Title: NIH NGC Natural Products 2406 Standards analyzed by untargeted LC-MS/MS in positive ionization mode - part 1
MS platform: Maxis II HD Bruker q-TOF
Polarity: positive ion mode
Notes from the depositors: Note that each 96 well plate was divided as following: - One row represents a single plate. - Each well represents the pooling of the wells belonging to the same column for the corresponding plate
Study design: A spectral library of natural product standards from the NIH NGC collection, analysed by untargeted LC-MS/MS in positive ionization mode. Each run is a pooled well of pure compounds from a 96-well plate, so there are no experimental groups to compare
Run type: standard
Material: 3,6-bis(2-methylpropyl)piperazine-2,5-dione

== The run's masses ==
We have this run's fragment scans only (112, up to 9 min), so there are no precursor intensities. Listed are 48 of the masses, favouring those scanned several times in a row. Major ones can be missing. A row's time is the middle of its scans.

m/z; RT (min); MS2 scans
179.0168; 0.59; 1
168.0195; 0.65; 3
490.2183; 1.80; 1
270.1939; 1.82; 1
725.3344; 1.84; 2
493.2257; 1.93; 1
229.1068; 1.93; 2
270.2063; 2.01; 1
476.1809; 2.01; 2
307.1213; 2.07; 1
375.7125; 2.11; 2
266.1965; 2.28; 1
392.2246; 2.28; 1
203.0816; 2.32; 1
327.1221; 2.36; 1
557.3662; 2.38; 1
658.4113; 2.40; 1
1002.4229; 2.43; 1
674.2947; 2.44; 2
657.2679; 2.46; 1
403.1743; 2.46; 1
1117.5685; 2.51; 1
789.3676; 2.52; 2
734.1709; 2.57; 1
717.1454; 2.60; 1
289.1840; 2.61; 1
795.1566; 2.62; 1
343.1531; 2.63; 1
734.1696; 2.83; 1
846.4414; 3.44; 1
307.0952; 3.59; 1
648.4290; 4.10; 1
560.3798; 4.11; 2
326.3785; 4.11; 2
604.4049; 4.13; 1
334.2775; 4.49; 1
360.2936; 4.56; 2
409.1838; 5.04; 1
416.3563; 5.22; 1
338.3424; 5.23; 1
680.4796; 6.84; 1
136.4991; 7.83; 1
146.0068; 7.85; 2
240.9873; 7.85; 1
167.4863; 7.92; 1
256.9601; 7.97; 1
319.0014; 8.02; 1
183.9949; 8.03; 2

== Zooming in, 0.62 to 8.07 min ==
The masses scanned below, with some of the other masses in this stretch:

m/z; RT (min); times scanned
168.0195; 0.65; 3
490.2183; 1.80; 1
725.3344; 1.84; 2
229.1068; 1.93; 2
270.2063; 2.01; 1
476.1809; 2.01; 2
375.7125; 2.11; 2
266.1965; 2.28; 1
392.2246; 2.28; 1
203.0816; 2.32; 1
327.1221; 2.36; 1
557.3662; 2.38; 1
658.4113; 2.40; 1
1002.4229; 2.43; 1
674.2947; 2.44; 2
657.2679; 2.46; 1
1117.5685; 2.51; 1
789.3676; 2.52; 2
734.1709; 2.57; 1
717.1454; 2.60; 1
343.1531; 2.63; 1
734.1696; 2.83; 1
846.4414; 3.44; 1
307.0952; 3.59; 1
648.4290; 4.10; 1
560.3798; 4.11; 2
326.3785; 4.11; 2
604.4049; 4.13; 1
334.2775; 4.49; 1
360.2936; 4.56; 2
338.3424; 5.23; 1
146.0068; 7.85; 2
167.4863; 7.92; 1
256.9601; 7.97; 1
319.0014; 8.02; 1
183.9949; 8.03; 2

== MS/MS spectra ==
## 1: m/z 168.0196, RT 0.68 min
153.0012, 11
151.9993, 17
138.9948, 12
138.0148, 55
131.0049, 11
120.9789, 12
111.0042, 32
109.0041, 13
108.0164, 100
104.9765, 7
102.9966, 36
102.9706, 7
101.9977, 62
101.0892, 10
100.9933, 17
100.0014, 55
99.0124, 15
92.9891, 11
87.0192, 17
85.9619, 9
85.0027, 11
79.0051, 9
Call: Likely magnesium adduct ion: MgC5H8N2OS+. Confidence 0.67.

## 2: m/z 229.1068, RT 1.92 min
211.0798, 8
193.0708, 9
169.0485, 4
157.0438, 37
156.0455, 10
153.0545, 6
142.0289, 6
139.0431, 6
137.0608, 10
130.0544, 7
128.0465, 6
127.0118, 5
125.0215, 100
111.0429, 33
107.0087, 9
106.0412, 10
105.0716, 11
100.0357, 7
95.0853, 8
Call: Tentatively LL-P880gamma, CCCC(O)C(O)c1cc(OC)cc(=O)o1 (C11H16O5, [M+H]+). Confidence 0.61.
Ranked candidates for C11H16O5 [M+H]+: LL-P880gamma, CCCC(O)C(O)c1cc(OC)cc(=O)o1: 0.61; Xylapyrone D, COc1cc(C(O)CCCCO)oc(=O)c1: 0.03; something else: 0.36
Assigned peaks: 169.0485: C8H9O4+ loss of C3H8O; 153.0545: C8H9O3+ loss of C3H8O2; 137.0608: C8H9O2+ loss of C3H8O3; 125.0215: C6H5O3+ loss of C5H12O2; 111.0429: C6H7O2+ loss of C5H10O3; 105.0716: C8H9+ loss of C3H8O5; 95.0853: C7H11+ loss of C4H6O5

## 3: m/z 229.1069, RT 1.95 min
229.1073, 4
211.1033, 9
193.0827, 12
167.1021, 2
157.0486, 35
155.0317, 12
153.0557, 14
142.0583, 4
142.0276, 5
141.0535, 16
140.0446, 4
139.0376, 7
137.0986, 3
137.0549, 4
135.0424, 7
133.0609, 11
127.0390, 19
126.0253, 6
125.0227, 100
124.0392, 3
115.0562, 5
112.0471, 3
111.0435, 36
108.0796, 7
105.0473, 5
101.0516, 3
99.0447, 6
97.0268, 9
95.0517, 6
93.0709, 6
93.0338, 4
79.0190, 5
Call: Likely LL-P880gamma, CCCC(O)C(O)c1cc(OC)cc(=O)o1 (C11H16O5, [M+H]+). Confidence 0.74. Likely class: Pyrans.
Ranked candidates for C11H16O5 [M+H]+: LL-P880gamma, CCCC(O)C(O)c1cc(OC)cc(=O)o1: 0.74; something else: 0.26
Assigned peaks: 229.1073: C11H17O5+ (precursor); 157.0486: C7H9O4+ loss of C4H8O; 153.0557: C8H9O3+ loss of C3H8O2; 141.0535: C7H9O3+ loss of C4H8O2; 139.0376: C7H7O3+ loss of C4H10O2; 135.0424: C8H7O2+; 127.0390: C6H7O3+ loss of C5H10O2; 125.0227: C6H5O3+ loss of C5H12O2; 115.0562: C9H7+; 111.0435: C6H7O2+ loss of C5H10O3; 99.0447: C5H7O2+ loss of C6H10O3; 97.0268: C5H5O2+ loss of C6H12O3; 93.0709: C7H9+ loss of C4H8O5; 79.0190: C5H3O+ loss of C6H14O4

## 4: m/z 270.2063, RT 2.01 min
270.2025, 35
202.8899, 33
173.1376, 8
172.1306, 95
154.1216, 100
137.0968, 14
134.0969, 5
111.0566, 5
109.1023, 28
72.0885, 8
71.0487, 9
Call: Ion C15H28NO3+, likely [M+H]+ of C15H27NO3; structure open. Confidence 0.89.
Assigned peaks: 154.1216: C9H16NO+ loss of C6H12O2; 137.0968: C9H13O+ loss of C6H15NO2; 134.0969: C9H12N+; 109.1023: C8H13+ loss of C7H15NO3; 71.0487: C4H7O+ loss of C11H21NO2

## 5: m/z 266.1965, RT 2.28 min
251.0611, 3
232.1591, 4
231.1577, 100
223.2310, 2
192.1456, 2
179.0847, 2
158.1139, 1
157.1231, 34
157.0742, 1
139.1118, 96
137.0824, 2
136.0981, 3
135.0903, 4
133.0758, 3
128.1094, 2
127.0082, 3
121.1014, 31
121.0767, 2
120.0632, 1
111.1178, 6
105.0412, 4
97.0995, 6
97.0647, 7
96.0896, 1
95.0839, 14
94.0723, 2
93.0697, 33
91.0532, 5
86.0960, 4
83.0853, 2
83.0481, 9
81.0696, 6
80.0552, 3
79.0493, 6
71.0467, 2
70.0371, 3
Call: A weak lead: MG 9:0;O, C12H24O5, [M+NH4]+. Confidence 0.63.
Assigned peaks: 231.1577: C12H23O4+ loss of H2O + NH3; 157.1231: C9H17O2+; 139.1118: C9H15O+; 121.1014: C9H13+; 111.1178: C8H15+; 97.0995: C7H13+; 97.0647: C6H9O+; 95.0839: C7H11+; 93.0697: C7H9+; 91.0532: C7H7+; 83.0481: C5H7O+; 81.0696: C6H9+

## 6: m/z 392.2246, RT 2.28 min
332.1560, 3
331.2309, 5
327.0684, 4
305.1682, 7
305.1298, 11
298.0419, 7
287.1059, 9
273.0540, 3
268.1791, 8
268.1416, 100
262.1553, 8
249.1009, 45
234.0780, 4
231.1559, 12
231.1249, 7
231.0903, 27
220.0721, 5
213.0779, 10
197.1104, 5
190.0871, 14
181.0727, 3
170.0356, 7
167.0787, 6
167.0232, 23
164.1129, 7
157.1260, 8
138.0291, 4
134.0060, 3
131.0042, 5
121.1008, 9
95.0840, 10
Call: Best ion formula, uncertain: C18H34NO8+. A better scan would help confirm this. Confidence 0.74.
Assigned peaks: 268.1416: C10H22NO7+ loss of C8H12O; 231.1249: C11H19O5+ loss of C7H15NO3; 190.0871: C11H12NO2+; 121.1008: C9H13+; 95.0840: C7H11+

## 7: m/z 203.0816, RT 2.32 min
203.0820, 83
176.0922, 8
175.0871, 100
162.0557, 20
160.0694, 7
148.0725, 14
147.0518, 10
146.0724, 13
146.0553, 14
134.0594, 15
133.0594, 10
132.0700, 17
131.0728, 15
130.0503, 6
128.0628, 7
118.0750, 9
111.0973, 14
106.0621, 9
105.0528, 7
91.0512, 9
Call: Best ion formula, uncertain: C11H11N2O2+. Confidence 0.72.
Assigned peaks: 203.0820: C11H11N2O2+ (precursor); 175.0871: C10H11N2O+ loss of CO; 162.0557: C9H8NO2+ loss of C2H3N; 134.0594: C8H8NO+ loss of C3H3NO

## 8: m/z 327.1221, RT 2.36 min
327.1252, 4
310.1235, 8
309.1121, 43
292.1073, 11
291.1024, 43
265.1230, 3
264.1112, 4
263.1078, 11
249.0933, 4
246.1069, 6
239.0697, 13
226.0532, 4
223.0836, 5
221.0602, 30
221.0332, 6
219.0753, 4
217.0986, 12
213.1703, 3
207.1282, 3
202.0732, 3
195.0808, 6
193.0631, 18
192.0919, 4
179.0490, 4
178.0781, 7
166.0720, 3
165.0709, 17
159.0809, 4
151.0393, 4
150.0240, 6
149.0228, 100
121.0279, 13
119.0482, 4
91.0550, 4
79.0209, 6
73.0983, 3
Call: Ion C19H19O5+, likely [M+H]+ of C19H18O5; structure open. Confidence 0.94.
Ranked candidates: Cangumycin B, CC1CC(=O)C2=C(C=CC3(O)C2C(=O)c2cccc(O)c2C3O)C1 as [M+H]+: 0.30; CC1CC(=O)C2=C(C1)CC(O)C1(O)C2C(=O)c2cccc(O)c2C1O as [M+H-H2O]+: 0.17; Cangumycin C, CC1CC(=O)C2=C(CCC34OC23C(=O)c2cccc(O)c2C4O)C1 as [M+H]+: 0.14; something else: 0.39
Assigned peaks: 327.1252: C19H19O5+ (precursor); 309.1121: C19H17O4+ loss of H2O; 291.1024: C19H15O3+ loss of 2 H2O; 263.1078: C18H15O2+ loss of CH2O2 + H2O; 249.0933: C17H13O2+ loss of C2H6O3; 239.0697: C15H11O3+ loss of C4H8O2; 221.0602: C15H9O2+ loss of C4H10O3; 195.0808: C14H11O+ loss of C5H8O4; 193.0631: C14H9O+ loss of C5H10O4; 179.0490: C13H7O+ loss of C6H12O4; 165.0709: C13H9+ loss of C6H10O5; 159.0809: C11H11O+ loss of C8H8O4; 151.0393: C8H7O3+ loss of C11H12O2; 149.0228: C8H5O3+ loss of C11H14O2; 121.0279: C7H5O2+; 91.0550: C7H7+

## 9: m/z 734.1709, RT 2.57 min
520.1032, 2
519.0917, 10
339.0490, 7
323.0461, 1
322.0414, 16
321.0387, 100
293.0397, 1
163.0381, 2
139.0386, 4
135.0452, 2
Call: Likely Schizotenuin A, O=C(C=Cc1cc(O)c2oc(-c3ccc(O)c(O)c3)c(C(=O)OC(Cc3ccc(O)c(O)c3)C(=O)O)c2c1)OC(Cc1ccc(O)c(O)c1)C(=O)O or a close isomer (C36H28O16, [M+NH4]+). Confidence 0.73. Likely class: 2-arylbenzofuran flavonoids.
Ranked candidates for C36H28O16 [M+NH4]+: Schizotenuin A, O=C(C=Cc1cc(O)c2oc(-c3ccc(O)c(O)c3)c(C(=O)OC(Cc3ccc(O)c(O)c3)C(=O)O)c2c1)OC(Cc1ccc(O)c(O)c1)C(=O)O: 0.29; O=C(C=Cc1cc(O)c2oc(-c3ccc(O)cc3O)c(C(=O)OC(Cc3ccc(O)c(O)c3)C(=O)O)c2c1)OC(Cc1ccc(O)c(O)c1)C(=O)O: 0.13; something else: 0.58
Assigned peaks: 519.0917: C27H19O11+; 339.0490: C18H11O7+; 139.0386: C7H7O3+

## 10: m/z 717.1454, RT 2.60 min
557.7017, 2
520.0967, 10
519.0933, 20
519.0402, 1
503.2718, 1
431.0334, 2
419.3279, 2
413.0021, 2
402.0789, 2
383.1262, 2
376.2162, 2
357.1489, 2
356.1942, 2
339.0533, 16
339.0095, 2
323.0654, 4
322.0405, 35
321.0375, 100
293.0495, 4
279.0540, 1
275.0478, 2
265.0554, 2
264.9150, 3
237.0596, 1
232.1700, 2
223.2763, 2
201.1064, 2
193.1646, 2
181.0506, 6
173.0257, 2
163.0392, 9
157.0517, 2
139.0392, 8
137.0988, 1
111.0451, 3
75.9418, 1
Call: Appears at about the same time as scan 9, and the two masses fit one molecule, C36H28O16, as [M+NH4]+ there and [M+H]+ here. Tentatively Schizotenuin A, O=C(C=Cc1cc(O)c2oc(-c3ccc(O)c(O)c3)c(C(=O)OC(Cc3ccc(O)c(O)c3)C(=O)O)c2c1)OC(Cc1ccc(O)c(O)c1)C(=O)O (C36H28O16, [M+H]+). Confidence 0.60. Likely class: 2-arylbenzofuran flavonoids.
Ranked candidates for C36H28O16 [M+H]+: Schizotenuin A, O=C(C=Cc1cc(O)c2oc(-c3ccc(O)c(O)c3)c(C(=O)OC(Cc3ccc(O)c(O)c3)C(=O)O)c2c1)OC(Cc1ccc(O)c(O)c1)C(=O)O: 0.60; O=C(C=Cc1cc(O)c2oc(-c3ccc(O)cc3O)c(C(=O)OC(Cc3ccc(O)c(O)c3)C(=O)O)c2c1)OC(Cc1ccc(O)c(O)c1)C(=O)O: 0.10; something else: 0.30
Assigned peaks: 181.0506: C9H9O4+; 163.0392: C9H7O3+; 139.0392: C7H7O3+

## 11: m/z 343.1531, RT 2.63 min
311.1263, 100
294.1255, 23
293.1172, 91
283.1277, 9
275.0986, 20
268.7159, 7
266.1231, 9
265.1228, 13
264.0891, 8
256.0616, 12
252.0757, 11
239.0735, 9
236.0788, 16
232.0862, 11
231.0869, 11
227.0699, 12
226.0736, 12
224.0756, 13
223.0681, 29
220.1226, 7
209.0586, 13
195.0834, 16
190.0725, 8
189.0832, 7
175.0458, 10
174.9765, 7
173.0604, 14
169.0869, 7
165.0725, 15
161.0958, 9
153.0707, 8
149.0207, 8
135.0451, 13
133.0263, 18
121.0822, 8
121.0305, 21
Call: Ion formula C20H23O5+; adduct and structure open. Confidence 0.92.
Assigned peaks: 311.1263: C19H19O4+ loss of CH4O; 293.1172: C19H17O3+; 265.1228: C18H17O2+ loss of C2H6O3; 227.0699: C14H11O3+ loss of C6H12O2; 209.0586: C14H9O2+ loss of C6H14O3; 173.0604: C11H9O2+ loss of C9H14O3; 169.0869: C9H13O3+ loss of C11H10O2; 161.0958: C11H13O+ loss of C9H10O4; 153.0707: C12H9+ loss of C8H14O5; 135.0451: C8H7O2+

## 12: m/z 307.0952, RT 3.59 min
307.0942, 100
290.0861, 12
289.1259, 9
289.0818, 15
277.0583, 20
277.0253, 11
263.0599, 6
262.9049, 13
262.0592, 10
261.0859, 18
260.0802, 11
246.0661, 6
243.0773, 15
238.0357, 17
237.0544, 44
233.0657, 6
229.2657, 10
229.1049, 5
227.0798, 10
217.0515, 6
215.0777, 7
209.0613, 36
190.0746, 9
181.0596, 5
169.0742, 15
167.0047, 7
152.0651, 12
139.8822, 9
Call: Ion formula C17H16NaO4+; adduct and structure open. Another ion of the same compound would help confirm this.

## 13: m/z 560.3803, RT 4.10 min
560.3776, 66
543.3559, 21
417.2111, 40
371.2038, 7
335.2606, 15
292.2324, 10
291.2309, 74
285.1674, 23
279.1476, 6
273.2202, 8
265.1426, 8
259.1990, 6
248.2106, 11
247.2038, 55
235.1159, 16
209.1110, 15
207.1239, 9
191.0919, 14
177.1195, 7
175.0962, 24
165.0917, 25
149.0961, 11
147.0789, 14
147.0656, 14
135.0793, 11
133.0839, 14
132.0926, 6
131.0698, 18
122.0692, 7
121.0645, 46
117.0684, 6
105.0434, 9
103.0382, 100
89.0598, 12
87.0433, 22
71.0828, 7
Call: [M+NH4]+ of C29H50O9; a weak lead is CCCCCCCCCc1ccc(OCCOCCOCCOCCOCCOCCOCC(=O)O)cc1 or something close to it. Confidence 0.52.
Ranked candidates for C29H50O9 [M+NH4]+: CCCCCCCCCc1ccc(OCCOCCOCCOCCOCCOCCOCC(=O)O)cc1: 0.27; CCC(C)CCC(CC)c1ccc(OCCOCCOCCOCCOCCOCCOCC(=O)O)cc1: 0.10; CCCCCCC(C)(C)c1ccc(OCCOCCOCCOCCOCCOCCOCC(=O)O)cc1 (in silico): 0.03; something else: 0.60
Assigned peaks: 560.3776: C29H54NO9+ (precursor); 543.3559: C29H51O9+ loss of NH3; 417.2111: C20H33O9+ loss of C9H21N; 371.2038: C19H31O7+ loss of C10H23NO2; 335.2606: C21H35O3+; 291.2309: C19H31O2+; 285.1674: C15H25O5+; 273.2202: C19H29O+; 265.1426: C15H21O4+; 247.2038: C17H27O+; 235.1159: C10H19O6+; 207.1239: C9H19O5+; 191.0919: C8H15O5+; 175.0962: C8H15O4+; 165.0917: C10H13O2+; 149.0961: C10H13O+; 147.0789: C10H11O+; 147.0656: C6H11O4+; 135.0793: C9H11O+; 131.0698: C6H11O3+; 121.0645: C8H9O+; 117.0684: C9H9+; 103.0382: C4H7O3+; 89.0598: C4H9O2+; 87.0433: C4H7O2+

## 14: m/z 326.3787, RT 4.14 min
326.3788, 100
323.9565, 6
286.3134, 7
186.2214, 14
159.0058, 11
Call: [M]+ of C22H48N; a weak lead is Didecyl-dimethylammonium, CCCCCCCCCC[N+](C)(C)CCCCCCCCCC or something close to it.

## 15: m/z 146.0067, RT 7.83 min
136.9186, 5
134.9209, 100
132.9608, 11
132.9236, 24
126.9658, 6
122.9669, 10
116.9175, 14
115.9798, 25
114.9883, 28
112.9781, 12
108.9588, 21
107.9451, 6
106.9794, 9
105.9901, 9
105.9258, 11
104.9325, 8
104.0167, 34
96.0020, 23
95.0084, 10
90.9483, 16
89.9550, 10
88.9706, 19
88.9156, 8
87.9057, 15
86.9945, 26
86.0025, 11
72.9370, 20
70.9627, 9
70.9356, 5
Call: Likely inorganic or metal-containing ion. A better scan would help confirm this. Confidence 0.73.

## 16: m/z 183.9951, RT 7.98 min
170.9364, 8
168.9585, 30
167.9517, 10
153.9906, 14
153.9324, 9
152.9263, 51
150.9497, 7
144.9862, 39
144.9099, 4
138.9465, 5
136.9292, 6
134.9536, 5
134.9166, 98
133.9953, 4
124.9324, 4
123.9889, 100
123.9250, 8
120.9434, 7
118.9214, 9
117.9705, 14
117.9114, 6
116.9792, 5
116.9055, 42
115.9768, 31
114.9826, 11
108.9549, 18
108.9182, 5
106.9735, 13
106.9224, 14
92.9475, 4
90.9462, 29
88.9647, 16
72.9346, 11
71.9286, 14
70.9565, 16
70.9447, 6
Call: Likely inorganic or metal-containing ion. Confidence 0.80.

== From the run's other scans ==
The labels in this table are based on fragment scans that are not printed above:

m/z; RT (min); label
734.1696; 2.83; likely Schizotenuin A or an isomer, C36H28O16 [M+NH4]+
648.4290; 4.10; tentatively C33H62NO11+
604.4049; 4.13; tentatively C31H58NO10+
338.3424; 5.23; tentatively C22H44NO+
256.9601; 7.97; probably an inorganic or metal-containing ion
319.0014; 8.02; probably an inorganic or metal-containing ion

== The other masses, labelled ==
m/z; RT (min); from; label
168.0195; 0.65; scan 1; probably a magnesium adduct ion
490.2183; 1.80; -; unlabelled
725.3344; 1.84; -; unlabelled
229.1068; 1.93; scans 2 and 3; likely LL-P880gamma, C11H16O5 [M+H]+
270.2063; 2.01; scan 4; probably C15H27NO3 [M+H]+
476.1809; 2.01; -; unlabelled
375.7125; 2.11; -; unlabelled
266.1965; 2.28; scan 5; tentatively MG 9:0;O, C12H24O5 [M+NH4]+
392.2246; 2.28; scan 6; tentatively C18H34NO8+
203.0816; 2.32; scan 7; tentatively C11H11N2O2+
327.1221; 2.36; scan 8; probably C19H18O5 [M+H]+
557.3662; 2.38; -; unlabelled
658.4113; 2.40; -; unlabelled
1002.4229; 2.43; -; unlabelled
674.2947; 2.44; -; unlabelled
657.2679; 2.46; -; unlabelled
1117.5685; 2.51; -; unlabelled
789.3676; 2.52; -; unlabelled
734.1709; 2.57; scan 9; likely Schizotenuin A or an isomer, C36H28O16 [M+NH4]+
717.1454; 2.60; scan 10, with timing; probably [M+H]+ of the molecule that gives 734.1709 (likely Schizotenuin A or an isomer)
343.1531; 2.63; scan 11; C20H23O5+
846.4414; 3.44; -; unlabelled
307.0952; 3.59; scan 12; probably C17H16NaO4+
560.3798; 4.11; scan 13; tentatively CCCCCCCCCc1ccc(OCCOCCOCCOCCOCCOCCOCC(=O)O)cc1 or an isomer, C29H50O9 [M+NH4]+, usually a lab contaminant
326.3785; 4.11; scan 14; tentatively Didecyl-dimethylammonium or an isomer, C22H48N [M]+, usually a lab contaminant
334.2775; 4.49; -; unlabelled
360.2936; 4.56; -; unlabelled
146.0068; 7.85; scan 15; probably an inorganic or metal-containing ion
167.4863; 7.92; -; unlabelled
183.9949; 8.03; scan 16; probably an inorganic or metal-containing ion

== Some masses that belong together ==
- At 2.57 min, 2 masses probably come from one molecule, likely Schizotenuin A or an isomer (C36H28O16): 734.1709 [M+NH4]+ and 717.1454 [M+H]+.